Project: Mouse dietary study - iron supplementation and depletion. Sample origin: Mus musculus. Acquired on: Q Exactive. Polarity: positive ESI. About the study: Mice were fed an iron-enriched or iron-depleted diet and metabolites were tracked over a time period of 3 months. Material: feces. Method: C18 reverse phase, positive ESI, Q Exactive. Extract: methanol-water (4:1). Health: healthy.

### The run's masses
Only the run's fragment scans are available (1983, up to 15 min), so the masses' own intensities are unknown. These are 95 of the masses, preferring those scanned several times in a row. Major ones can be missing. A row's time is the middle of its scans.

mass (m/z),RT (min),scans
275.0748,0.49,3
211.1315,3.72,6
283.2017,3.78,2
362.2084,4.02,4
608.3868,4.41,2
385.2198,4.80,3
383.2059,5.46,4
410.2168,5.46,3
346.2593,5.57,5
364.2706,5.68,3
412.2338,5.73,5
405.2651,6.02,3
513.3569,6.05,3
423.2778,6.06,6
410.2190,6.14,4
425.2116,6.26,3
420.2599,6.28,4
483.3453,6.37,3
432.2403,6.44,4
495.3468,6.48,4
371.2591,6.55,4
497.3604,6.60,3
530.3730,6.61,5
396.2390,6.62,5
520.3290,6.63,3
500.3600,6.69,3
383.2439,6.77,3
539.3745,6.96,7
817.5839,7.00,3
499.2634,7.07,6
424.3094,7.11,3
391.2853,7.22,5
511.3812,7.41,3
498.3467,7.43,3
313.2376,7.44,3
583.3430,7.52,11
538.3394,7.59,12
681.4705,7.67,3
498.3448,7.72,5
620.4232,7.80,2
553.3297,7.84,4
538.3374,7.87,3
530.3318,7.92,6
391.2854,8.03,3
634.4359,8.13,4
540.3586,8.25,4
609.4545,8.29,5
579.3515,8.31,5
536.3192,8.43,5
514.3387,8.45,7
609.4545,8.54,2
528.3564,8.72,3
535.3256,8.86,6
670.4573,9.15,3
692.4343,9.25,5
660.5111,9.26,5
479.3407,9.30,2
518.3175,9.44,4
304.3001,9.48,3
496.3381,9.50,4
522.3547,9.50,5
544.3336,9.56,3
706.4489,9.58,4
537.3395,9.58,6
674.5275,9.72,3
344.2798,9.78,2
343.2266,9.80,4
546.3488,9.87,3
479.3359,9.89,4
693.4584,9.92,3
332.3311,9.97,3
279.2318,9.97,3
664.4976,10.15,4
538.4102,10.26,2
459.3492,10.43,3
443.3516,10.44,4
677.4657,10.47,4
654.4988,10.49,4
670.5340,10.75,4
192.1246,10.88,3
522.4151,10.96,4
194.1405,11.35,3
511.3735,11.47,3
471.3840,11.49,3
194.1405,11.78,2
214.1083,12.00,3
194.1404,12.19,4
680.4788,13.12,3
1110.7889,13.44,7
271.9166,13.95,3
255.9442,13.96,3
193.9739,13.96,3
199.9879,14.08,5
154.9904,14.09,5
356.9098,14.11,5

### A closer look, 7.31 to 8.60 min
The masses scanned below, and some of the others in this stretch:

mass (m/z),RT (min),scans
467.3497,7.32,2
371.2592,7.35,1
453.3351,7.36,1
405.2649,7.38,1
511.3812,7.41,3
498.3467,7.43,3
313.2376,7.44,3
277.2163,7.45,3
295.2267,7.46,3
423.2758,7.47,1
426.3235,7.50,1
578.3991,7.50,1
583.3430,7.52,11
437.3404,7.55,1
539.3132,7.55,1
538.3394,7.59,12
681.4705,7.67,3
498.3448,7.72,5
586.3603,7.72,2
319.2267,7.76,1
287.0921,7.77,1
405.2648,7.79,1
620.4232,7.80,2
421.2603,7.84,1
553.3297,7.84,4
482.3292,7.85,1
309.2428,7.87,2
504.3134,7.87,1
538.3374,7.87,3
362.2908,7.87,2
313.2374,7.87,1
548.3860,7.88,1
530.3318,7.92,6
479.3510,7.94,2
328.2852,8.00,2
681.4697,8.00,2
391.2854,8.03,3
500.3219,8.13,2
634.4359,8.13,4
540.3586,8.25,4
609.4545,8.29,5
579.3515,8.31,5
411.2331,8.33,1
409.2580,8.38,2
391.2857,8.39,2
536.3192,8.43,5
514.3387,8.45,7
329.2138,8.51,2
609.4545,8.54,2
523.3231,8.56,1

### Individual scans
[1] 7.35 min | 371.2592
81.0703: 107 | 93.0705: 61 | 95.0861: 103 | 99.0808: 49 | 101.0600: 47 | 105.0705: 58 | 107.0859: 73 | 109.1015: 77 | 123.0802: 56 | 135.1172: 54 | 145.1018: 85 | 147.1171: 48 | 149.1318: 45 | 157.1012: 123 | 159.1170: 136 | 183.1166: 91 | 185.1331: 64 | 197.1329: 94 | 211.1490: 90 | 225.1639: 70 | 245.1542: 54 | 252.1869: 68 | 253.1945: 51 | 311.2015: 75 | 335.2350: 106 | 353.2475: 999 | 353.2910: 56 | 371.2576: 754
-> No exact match. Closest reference: Muricholic acid, CC(CCC(=O)O)C1CCC2C3C(O)C(O)C4CC(O)CCC4(C)C3CCC12C ([M+H-2H2O]+ 373.2737), shifted by -2.0157 (-H2). That gives C24H35O3+. The formula is firmer than the structure.
Assigned peaks: 371.2576: C24H35O3+ precursor; 353.2475: C24H33O2+ loss of H2O; 245.1542: C16H21O2+ loss of C8H14O; 225.1639: C17H21+ loss of C7H14O3; 211.1490: C16H19+ loss of C8H16O3; 197.1329: C15H17+ loss of C9H18O3; 185.1331: C14H17+ loss of C10H18O3; 183.1166: C14H15+ loss of C10H20O3; 159.1170: C12H15+; 157.1012: C12H13+; 147.1171: C11H15+; 145.1018: C11H13+; 135.1172: C10H15+; 123.0802: C8H11O+; 109.1015: C8H13+; 107.0859: C8H11+; 105.0705: C8H9+; 101.0600: C5H9O2+; 95.0861: C7H11+; 93.0705: C7H9+; 81.0703: C6H9+

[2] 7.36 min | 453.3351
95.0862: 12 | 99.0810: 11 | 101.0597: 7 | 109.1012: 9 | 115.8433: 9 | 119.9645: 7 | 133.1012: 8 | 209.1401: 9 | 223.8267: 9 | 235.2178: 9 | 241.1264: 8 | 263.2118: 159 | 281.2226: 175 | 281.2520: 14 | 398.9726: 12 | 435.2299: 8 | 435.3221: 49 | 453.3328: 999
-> Fragments with one fitting formula: 99.0810 C6H11O+, 95.0862 C7H11+. Candidate ion formulas, none certain: C25H45N2O5+, score 0.32.

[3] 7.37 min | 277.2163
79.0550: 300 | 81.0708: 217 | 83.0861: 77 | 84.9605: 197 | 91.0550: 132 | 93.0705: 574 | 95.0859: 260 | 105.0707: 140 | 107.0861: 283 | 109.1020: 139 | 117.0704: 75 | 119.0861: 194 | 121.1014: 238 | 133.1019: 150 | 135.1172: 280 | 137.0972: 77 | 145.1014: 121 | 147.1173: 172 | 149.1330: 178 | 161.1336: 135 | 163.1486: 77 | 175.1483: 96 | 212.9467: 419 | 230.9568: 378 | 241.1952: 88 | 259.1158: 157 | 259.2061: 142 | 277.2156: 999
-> Ion formula C18H29O2+; adduct and structure open.
Assigned peaks: 277.2156: C18H29O2+ precursor; 259.2061: C18H27O+ loss of H2O; 241.1952: C18H25+ loss of 2 H2O; 175.1483: C13H19+ loss of C5H10O2; 163.1486: C12H19+ loss of C6H10O2; 161.1336: C12H17+ loss of C6H12O2; 149.1330: C11H17+ loss of C7H12O2; 147.1173: C11H15+ loss of C7H14O2; 145.1014: C11H13+ loss of C7H16O2; 137.0972: C9H13O+ loss of C9H16O; 135.1172: C10H15+ loss of C8H14O2; 133.1019: C10H13+ loss of C8H16O2; 121.1014: C9H13+ loss of C9H16O2; 119.0861: C9H11+ loss of C9H18O2; 117.0704: C9H9+ loss of C9H20O2; 109.1020: C8H13+ loss of C10H16O2; 107.0861: C8H11+ loss of C10H18O2; 105.0707: C8H9+ loss of C10H20O2; 95.0859: C7H11+ loss of C11H18O2; 93.0705: C7H9+ loss of C11H20O2; 91.0550: C7H7+ loss of C11H22O2; 83.0861: C6H11+ loss of C12H18O2; 81.0708: C6H9+ loss of C12H20O2; 79.0550: C6H7+ loss of C12H22O2

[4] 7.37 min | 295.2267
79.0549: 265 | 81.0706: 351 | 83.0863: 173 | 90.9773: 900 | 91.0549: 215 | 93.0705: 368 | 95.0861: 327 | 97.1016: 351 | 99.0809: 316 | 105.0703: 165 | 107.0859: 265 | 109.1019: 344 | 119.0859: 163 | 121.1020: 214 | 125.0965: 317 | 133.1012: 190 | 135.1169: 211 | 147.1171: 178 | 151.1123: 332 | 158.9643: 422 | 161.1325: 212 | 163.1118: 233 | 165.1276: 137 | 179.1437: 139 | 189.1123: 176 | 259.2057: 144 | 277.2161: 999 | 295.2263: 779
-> Ion formula C18H31O3+; adduct and structure open.
Assigned peaks: 295.2263: C18H31O3+ precursor; 277.2161: C18H29O2+ loss of H2O; 259.2057: C18H27O+ loss of 2 H2O; 179.1437: C12H19O+ loss of C6H12O2; 165.1276: C11H17O+ loss of C7H14O2; 163.1118: C11H15O+ loss of C7H16O2; 161.1325: C12H17+ loss of C6H14O3; 151.1123: C10H15O+ loss of C8H16O2; 147.1171: C11H15+ loss of C7H16O3; 135.1169: C10H15+ loss of C8H16O3; 133.1012: C10H13+ loss of C8H18O3; 125.0965: C8H13O+ loss of C10H18O2; 121.1020: C9H13+ loss of C9H18O3; 119.0859: C9H11+ loss of C9H20O3; 109.1019: C8H13+ loss of C10H18O3; 107.0859: C8H11+ loss of C10H20O3; 105.0703: C8H9+ loss of C10H22O3; 99.0809: C6H11O+ loss of C12H20O2; 97.1016: C7H13+ loss of C11H18O3; 95.0861: C7H11+; 93.0705: C7H9+; 91.0549: C7H7+; 83.0863: C6H11+; 81.0706: C6H9+; 79.0549: C6H7+

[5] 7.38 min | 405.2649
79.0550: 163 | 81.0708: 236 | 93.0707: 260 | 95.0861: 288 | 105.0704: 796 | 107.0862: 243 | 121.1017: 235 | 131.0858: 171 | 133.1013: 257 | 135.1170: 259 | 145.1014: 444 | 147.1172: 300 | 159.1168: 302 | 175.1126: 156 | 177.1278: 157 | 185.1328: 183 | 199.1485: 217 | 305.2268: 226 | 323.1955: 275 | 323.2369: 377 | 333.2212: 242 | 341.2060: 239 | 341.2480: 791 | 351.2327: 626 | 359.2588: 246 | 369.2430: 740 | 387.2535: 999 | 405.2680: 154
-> C24H37O5+; most likely C24H36O5 as [M+H]+. No structure assigned. Likely class: Steroids and steroid derivatives.
Assigned peaks: 405.2680: C24H37O5+ precursor; 387.2535: C24H35O4+ loss of H2O; 369.2430: C24H33O3+ loss of 2 H2O; 359.2588: C23H35O3+ loss of CH2O2; 351.2327: C24H31O2+ loss of 3 H2O; 341.2480: C23H33O2+ loss of CH2O2 + H2O; 333.2212: C24H29O+; 323.2369: C23H31O+; 305.2268: C23H29+; 199.1485: C15H19+; 185.1328: C14H17+; 177.1278: C12H17O+; 175.1126: C12H15O+; 159.1168: C12H15+; 147.1172: C11H15+; 145.1014: C11H13+; 135.1170: C10H15+; 133.1013: C10H13+; 131.0858: C10H11+; 121.1017: C9H13+; 107.0862: C8H11+; 105.0704: C8H9+; 95.0861: C7H11+; 93.0707: C7H9+; 81.0708: C6H9+; 79.0550: C6H7+
Candidates for C24H36O5 [M+H]+, with the chance of each: 0.05 6,7-diketolithocholic acid, CC(CCC(=O)O)C1CCC2C3C(=O)C(=O)C4CC(O)CCC4(C)C3CCC12C; 0.04 CC(CCC(=O)O)C1CCC2C3CCC4CC(O)C(=O)C(=O)C4(C)C3CCC12C; 0.04 2beta,3beta-Dihydroxy-6-oxo-5alpha-chol-7-en-24-oic acid, CC(CCC(=O)O)C1CCC2C3=CC(=O)C4CC(O)C(O)CC4(C)C3CCC21C; 0.87 something else

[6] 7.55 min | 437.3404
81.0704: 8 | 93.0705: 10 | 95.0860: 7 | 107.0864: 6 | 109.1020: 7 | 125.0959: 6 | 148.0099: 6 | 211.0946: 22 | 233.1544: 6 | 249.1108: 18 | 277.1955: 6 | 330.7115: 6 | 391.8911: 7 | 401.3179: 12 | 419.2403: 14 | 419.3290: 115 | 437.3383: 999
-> Fragments with one fitting formula: 109.1020 C8H13+, 95.0860 C7H11+, 93.0705 C7H9+, 81.0704 C6H9+. Candidate ion formulas, none certain: C25H45N2O4+, score 0.16; C23H50O5P+, score 0.15.

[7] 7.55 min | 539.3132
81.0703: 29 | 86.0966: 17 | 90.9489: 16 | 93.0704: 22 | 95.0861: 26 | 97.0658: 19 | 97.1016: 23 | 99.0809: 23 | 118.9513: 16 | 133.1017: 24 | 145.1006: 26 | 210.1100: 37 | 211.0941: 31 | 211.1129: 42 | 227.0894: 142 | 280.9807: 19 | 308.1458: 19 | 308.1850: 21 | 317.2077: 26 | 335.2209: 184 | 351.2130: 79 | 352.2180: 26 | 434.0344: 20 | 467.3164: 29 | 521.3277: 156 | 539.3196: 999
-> Fragments with one fitting formula: 133.1017 C10H13+, 97.1016 C7H13+, 97.0658 C6H9O+, 95.0861 C7H11+, 93.0704 C7H9+, 86.0966 C5H12N+, 81.0703 C6H9+.

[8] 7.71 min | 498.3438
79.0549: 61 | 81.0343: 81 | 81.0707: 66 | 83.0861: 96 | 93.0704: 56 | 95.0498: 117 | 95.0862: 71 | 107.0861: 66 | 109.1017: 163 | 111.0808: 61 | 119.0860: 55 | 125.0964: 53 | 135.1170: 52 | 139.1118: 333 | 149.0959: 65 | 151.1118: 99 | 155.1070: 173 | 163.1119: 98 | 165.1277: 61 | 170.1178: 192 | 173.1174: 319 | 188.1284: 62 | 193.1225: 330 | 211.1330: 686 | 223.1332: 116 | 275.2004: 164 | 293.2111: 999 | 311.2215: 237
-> Ion formula C27H48NO7+; adduct and structure open.
Assigned peaks: 311.2215: C18H31O4+ loss of C9H17NO3; 293.2111: C18H29O3+; 275.2004: C18H27O2+; 223.1332: C13H19O3+; 211.1330: C12H19O3+; 193.1225: C12H17O2+; 188.1284: C9H18NO3+; 173.1174: C9H17O3+; 170.1178: C9H16NO2+; 165.1277: C11H17O+; 163.1119: C11H15O+; 155.1070: C9H15O2+; 151.1118: C10H15O+; 149.0959: C10H13O+; 139.1118: C9H15O+; 135.1170: C10H15+; 125.0964: C8H13O+; 119.0860: C9H11+; 111.0808: C7H11O+; 109.1017: C8H13+; 107.0861: C8H11+; 95.0862: C7H11+; 95.0498: C6H7O+; 93.0704: C7H9+; 83.0861: C6H11+; 81.0707: C6H9+; 81.0343: C5H5O+; 79.0549: C6H7+

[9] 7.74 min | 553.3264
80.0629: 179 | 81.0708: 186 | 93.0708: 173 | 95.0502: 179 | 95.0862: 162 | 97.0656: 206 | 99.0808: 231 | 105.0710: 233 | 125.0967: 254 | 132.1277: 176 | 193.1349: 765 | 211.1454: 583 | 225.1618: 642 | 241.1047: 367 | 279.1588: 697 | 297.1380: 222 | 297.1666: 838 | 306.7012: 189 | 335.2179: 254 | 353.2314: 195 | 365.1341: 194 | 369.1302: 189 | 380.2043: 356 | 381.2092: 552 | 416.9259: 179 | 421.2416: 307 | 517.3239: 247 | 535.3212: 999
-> Fragments with one fitting formula: 105.0710 C8H9+, 97.0656 C6H9O+, 95.0862 C7H11+, 95.0502 C6H7O+, 93.0708 C7H9+, 81.0708 C6H9+.

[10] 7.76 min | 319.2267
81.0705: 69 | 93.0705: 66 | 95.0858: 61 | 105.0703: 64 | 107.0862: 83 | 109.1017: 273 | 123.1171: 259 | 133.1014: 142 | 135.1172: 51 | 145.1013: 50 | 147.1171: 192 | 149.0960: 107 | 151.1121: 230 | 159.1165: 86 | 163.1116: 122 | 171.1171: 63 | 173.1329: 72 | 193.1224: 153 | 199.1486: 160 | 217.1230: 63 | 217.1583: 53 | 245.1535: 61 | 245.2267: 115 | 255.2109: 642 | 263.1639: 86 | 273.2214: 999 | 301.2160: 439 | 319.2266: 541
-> Ion formula C20H31O3+; adduct and structure open. Likely class: Prenol lipids.
Assigned peaks: 319.2266: C20H31O3+ precursor; 301.2160: C20H29O2+ loss of H2O; 273.2214: C19H29O+ loss of CH2O2; 263.1639: C16H23O3+ loss of C4H8; 255.2109: C19H27+ loss of CH2O2 + H2O; 245.2267: C18H29+ loss of C2H2O3; 245.1535: C16H21O2+ loss of C4H10O; 217.1583: C15H21O+ loss of C5H10O2; 217.1230: C14H17O2+ loss of C6H14O; 199.1486: C15H19+ loss of C5H12O3; 193.1224: C12H17O2+ loss of C8H14O; 173.1329: C13H17+ loss of C7H14O3; 171.1171: C13H15+ loss of C7H16O3; 163.1116: C11H15O+ loss of C9H16O2; 151.1121: C10H15O+ loss of C10H16O2; 149.0960: C10H13O+ loss of C10H18O2; 147.1171: C11H15+ loss of C9H16O3; 145.1013: C11H13+ loss of C9H18O3; 135.1172: C10H15+ loss of C10H16O3; 133.1014: C10H13+ loss of C10H18O3; 123.1171: C9H15+ loss of C11H16O3; 109.1017: C8H13+; 107.0862: C8H11+; 105.0703: C8H9+; 95.0858: C7H11+; 93.0705: C7H9+; 81.0705: C6H9+

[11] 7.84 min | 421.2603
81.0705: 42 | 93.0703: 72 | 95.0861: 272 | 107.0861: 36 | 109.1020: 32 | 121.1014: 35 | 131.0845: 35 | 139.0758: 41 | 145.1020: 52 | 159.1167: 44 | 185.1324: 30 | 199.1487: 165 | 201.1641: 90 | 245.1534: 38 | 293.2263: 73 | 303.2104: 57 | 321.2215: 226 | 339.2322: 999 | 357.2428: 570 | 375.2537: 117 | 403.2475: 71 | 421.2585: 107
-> C24H37O6+; most likely C24H36O6 as [M+H]+. No structure assigned. Likely class: Steroids and steroid derivatives.
Assigned peaks: 421.2585: C24H37O6+ precursor; 403.2475: C24H35O5+ loss of H2O; 375.2537: C23H35O4+ loss of CH2O2; 357.2428: C23H33O3+ loss of CH2O2 + H2O; 339.2322: C23H31O2+; 321.2215: C23H29O+; 303.2104: C23H27+; 293.2263: C22H29+; 201.1641: C15H21+; 199.1487: C15H19+; 159.1167: C12H15+; 145.1020: C11H13+; 139.0758: C8H11O2+; 95.0861: C7H11+; 93.0703: C7H9+; 81.0705: C6H9+

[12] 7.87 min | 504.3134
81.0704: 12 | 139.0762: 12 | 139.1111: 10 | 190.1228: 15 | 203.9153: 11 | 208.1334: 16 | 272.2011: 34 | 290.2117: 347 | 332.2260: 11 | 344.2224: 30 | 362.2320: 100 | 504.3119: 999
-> C27H47NNaO4S+; most likely C27H47NO4S as [M+Na]+. No structure assigned. This ion alone may not settle the call.
Assigned peaks: 504.3119: C27H47NNaO4S+ precursor; 208.1334: C12H18NO2+; 190.1228: C12H16NO+

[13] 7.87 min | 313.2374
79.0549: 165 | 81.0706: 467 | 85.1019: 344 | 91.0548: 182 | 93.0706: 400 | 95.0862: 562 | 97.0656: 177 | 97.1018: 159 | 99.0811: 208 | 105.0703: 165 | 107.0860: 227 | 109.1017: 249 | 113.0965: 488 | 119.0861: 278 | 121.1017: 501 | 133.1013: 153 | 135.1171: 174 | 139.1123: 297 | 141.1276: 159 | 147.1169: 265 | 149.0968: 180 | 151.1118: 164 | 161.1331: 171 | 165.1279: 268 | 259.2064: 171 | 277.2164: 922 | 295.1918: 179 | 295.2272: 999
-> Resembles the [M+H-H2O]+ spectrum of FA 18:2;O3 (m/z 311.2217); the precursor differs by +H2. That gives C18H33O4+. The formula is firmer than the structure.
Assigned peaks: 295.2272: C18H31O3+ loss of H2O; 277.2164: C18H29O2+ loss of 2 H2O; 259.2064: C18H27O+ loss of 3 H2O; 165.1279: C11H17O+ loss of C7H16O3; 161.1331: C12H17+; 151.1118: C10H15O+ loss of C8H18O3; 149.0968: C10H13O+; 147.1169: C11H15+; 139.1123: C9H15O+ loss of C9H18O3; 135.1171: C10H15+ loss of C8H18O4; 133.1013: C10H13+; 121.1017: C9H13+ loss of C9H20O4; 119.0861: C9H11+; 113.0965: C7H13O+; 109.1017: C8H13+; 107.0860: C8H11+; 105.0703: C8H9+; 99.0811: C6H11O+; 97.1018: C7H13+; 97.0656: C6H9O+; 95.0862: C7H11+; 93.0706: C7H9+; 91.0548: C7H7+; 85.1019: C6H13+; 81.0706: C6H9+; 79.0549: C6H7+

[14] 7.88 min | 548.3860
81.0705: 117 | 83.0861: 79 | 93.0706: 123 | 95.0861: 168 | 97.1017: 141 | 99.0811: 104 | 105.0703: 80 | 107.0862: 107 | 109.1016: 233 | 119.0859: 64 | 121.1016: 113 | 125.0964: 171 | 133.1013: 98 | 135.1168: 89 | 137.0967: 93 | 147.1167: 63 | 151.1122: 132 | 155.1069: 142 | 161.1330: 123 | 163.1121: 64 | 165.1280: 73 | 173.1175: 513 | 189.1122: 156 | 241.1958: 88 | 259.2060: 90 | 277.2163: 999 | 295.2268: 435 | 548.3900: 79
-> Fragments with one fitting formula: 161.1330 C12H17+, 147.1167 C11H15+, 135.1168 C10H15+, 133.1013 C10H13+, 121.1016 C9H13+, 119.0859 C9H11+, 109.1016 C8H13+, 107.0862 C8H11+, 105.0703 C8H9+, 99.0811 C6H11O+, 97.1017 C7H13+, 95.0861 C7H11+, 93.0706 C7H9+, 83.0861 C6H11+, 81.0705 C6H9+. Candidate ion formulas, none certain: C32H55NO4P+, score 0.19.

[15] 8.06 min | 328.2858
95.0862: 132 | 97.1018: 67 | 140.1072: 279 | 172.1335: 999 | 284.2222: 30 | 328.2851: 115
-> Ion formula C19H38NO3+; adduct and structure open.
Assigned peaks: 328.2851: C19H38NO3+ precursor; 172.1335: C9H18NO2+ loss of C10H20O; 140.1072: C8H14NO+ loss of C11H24O2; 97.1018: C7H13+; 95.0862: C7H11+

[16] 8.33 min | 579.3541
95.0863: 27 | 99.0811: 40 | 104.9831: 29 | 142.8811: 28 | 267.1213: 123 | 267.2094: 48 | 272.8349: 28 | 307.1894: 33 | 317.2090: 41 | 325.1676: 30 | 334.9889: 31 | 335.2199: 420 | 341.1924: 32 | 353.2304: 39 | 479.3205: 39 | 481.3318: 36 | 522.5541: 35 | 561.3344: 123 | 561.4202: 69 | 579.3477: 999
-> Fragments with one fitting formula: 99.0811 C6H11O+, 95.0863 C7H11+.

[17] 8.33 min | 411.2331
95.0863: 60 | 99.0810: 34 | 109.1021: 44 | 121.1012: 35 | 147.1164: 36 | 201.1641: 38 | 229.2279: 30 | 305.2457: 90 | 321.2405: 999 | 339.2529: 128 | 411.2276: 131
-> Fragments with one fitting formula: 95.0863 C7H11+. Candidate ion formulas, none certain: C17H35N2O9+, score 0.15.

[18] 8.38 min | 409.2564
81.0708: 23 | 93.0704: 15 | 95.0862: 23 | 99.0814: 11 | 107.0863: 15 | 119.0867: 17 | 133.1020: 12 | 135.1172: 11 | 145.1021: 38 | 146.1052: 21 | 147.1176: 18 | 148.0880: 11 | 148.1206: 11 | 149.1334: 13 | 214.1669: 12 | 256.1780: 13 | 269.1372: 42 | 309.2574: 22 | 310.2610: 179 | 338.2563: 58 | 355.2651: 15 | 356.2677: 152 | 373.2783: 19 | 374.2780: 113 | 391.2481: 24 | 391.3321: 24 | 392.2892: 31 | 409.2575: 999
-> Ion formula probably C23H37O6+. This spectrum alone may not be enough to confirm it.

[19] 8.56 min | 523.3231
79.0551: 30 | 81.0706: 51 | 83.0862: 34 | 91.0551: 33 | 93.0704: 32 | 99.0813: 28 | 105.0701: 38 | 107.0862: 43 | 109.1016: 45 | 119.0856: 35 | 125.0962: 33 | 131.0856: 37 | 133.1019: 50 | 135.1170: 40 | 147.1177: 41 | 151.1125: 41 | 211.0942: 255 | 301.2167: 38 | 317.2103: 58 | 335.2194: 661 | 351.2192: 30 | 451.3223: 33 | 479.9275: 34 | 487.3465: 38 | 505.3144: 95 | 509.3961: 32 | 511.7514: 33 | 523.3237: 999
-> C27H48NaO8+; most likely C27H48O8 as [M+Na]+. No structure assigned.
Assigned peaks: 523.3237: C27H48NaO8+ precursor; 505.3144: C27H46NaO7+ loss of H2O; 351.2192: C20H31O5+; 335.2194: C18H32NaO4+ loss of C9H16O4; 317.2103: C18H30NaO3+; 301.2167: C18H30NaO2+; 211.0942: C9H16NaO4+; 151.1125: C10H15O+; 147.1177: C11H15+; 135.1170: C10H15+; 133.1019: C10H13+; 131.0856: C10H11+; 125.0962: C8H13O+; 119.0856: C9H11+; 109.1016: C8H13+; 107.0862: C8H11+; 105.0701: C8H9+; 99.0813: C6H11O+; 93.0704: C7H9+; 91.0551: C7H7+; 83.0862: C6H11+; 81.0706: C6H9+; 79.0551: C6H7+

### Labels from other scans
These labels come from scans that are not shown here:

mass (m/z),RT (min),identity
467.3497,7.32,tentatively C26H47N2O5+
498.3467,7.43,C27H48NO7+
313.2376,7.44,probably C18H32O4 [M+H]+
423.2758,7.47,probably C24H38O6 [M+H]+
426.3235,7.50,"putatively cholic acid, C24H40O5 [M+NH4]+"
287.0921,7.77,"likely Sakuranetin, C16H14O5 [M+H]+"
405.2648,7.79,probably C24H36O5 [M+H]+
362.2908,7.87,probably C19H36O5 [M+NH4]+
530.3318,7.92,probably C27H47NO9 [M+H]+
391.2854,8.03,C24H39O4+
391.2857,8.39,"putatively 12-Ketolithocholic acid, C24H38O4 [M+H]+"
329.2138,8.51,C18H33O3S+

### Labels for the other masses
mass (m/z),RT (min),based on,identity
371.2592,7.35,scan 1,C24H35O3+
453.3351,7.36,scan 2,no label
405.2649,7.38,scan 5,probably C24H36O5 [M+H]+
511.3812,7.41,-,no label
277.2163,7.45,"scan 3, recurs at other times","C18H29O2+ (perhaps background, or a peak's tail)"
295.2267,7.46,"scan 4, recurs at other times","C18H31O3+ (perhaps background, or a peak's tail)"
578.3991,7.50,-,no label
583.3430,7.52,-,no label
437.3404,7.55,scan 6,no label
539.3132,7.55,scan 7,no label
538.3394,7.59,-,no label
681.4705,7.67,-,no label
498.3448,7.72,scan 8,C27H48NO7+
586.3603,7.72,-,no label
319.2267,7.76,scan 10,C20H31O3+
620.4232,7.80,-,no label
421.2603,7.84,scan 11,probably C24H36O6 [M+H]+
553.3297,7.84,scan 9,no label
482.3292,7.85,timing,probably [M+H]+ of the molecule that gives 504.3134 (C27H47NO4S)
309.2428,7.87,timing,probably [M+H-2H2O]+ of the molecule that gives 362.2908 (C19H36O5)
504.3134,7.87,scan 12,probably C27H47NO4S [M+Na]+
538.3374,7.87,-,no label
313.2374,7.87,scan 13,C18H33O4+
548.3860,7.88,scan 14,no label
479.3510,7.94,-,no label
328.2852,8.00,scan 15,C19H38NO3+
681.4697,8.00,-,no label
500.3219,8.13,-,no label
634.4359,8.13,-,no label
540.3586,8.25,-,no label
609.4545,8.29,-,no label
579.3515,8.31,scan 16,no label
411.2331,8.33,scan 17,no label
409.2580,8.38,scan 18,tentatively C23H37O6+
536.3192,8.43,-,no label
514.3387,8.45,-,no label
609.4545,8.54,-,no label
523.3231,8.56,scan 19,probably C27H48O8 [M+Na]+

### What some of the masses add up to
- At 7.87 min, 2 masses probably come from one molecule, C27H47NO4S: 504.3134 [M+Na]+ and 482.3292 [M+H]+.
- At 7.87 min, 2 masses probably come from one molecule, C19H36O5: 362.2908 [M+NH4]+ and 309.2428 [M+H-2H2O]+.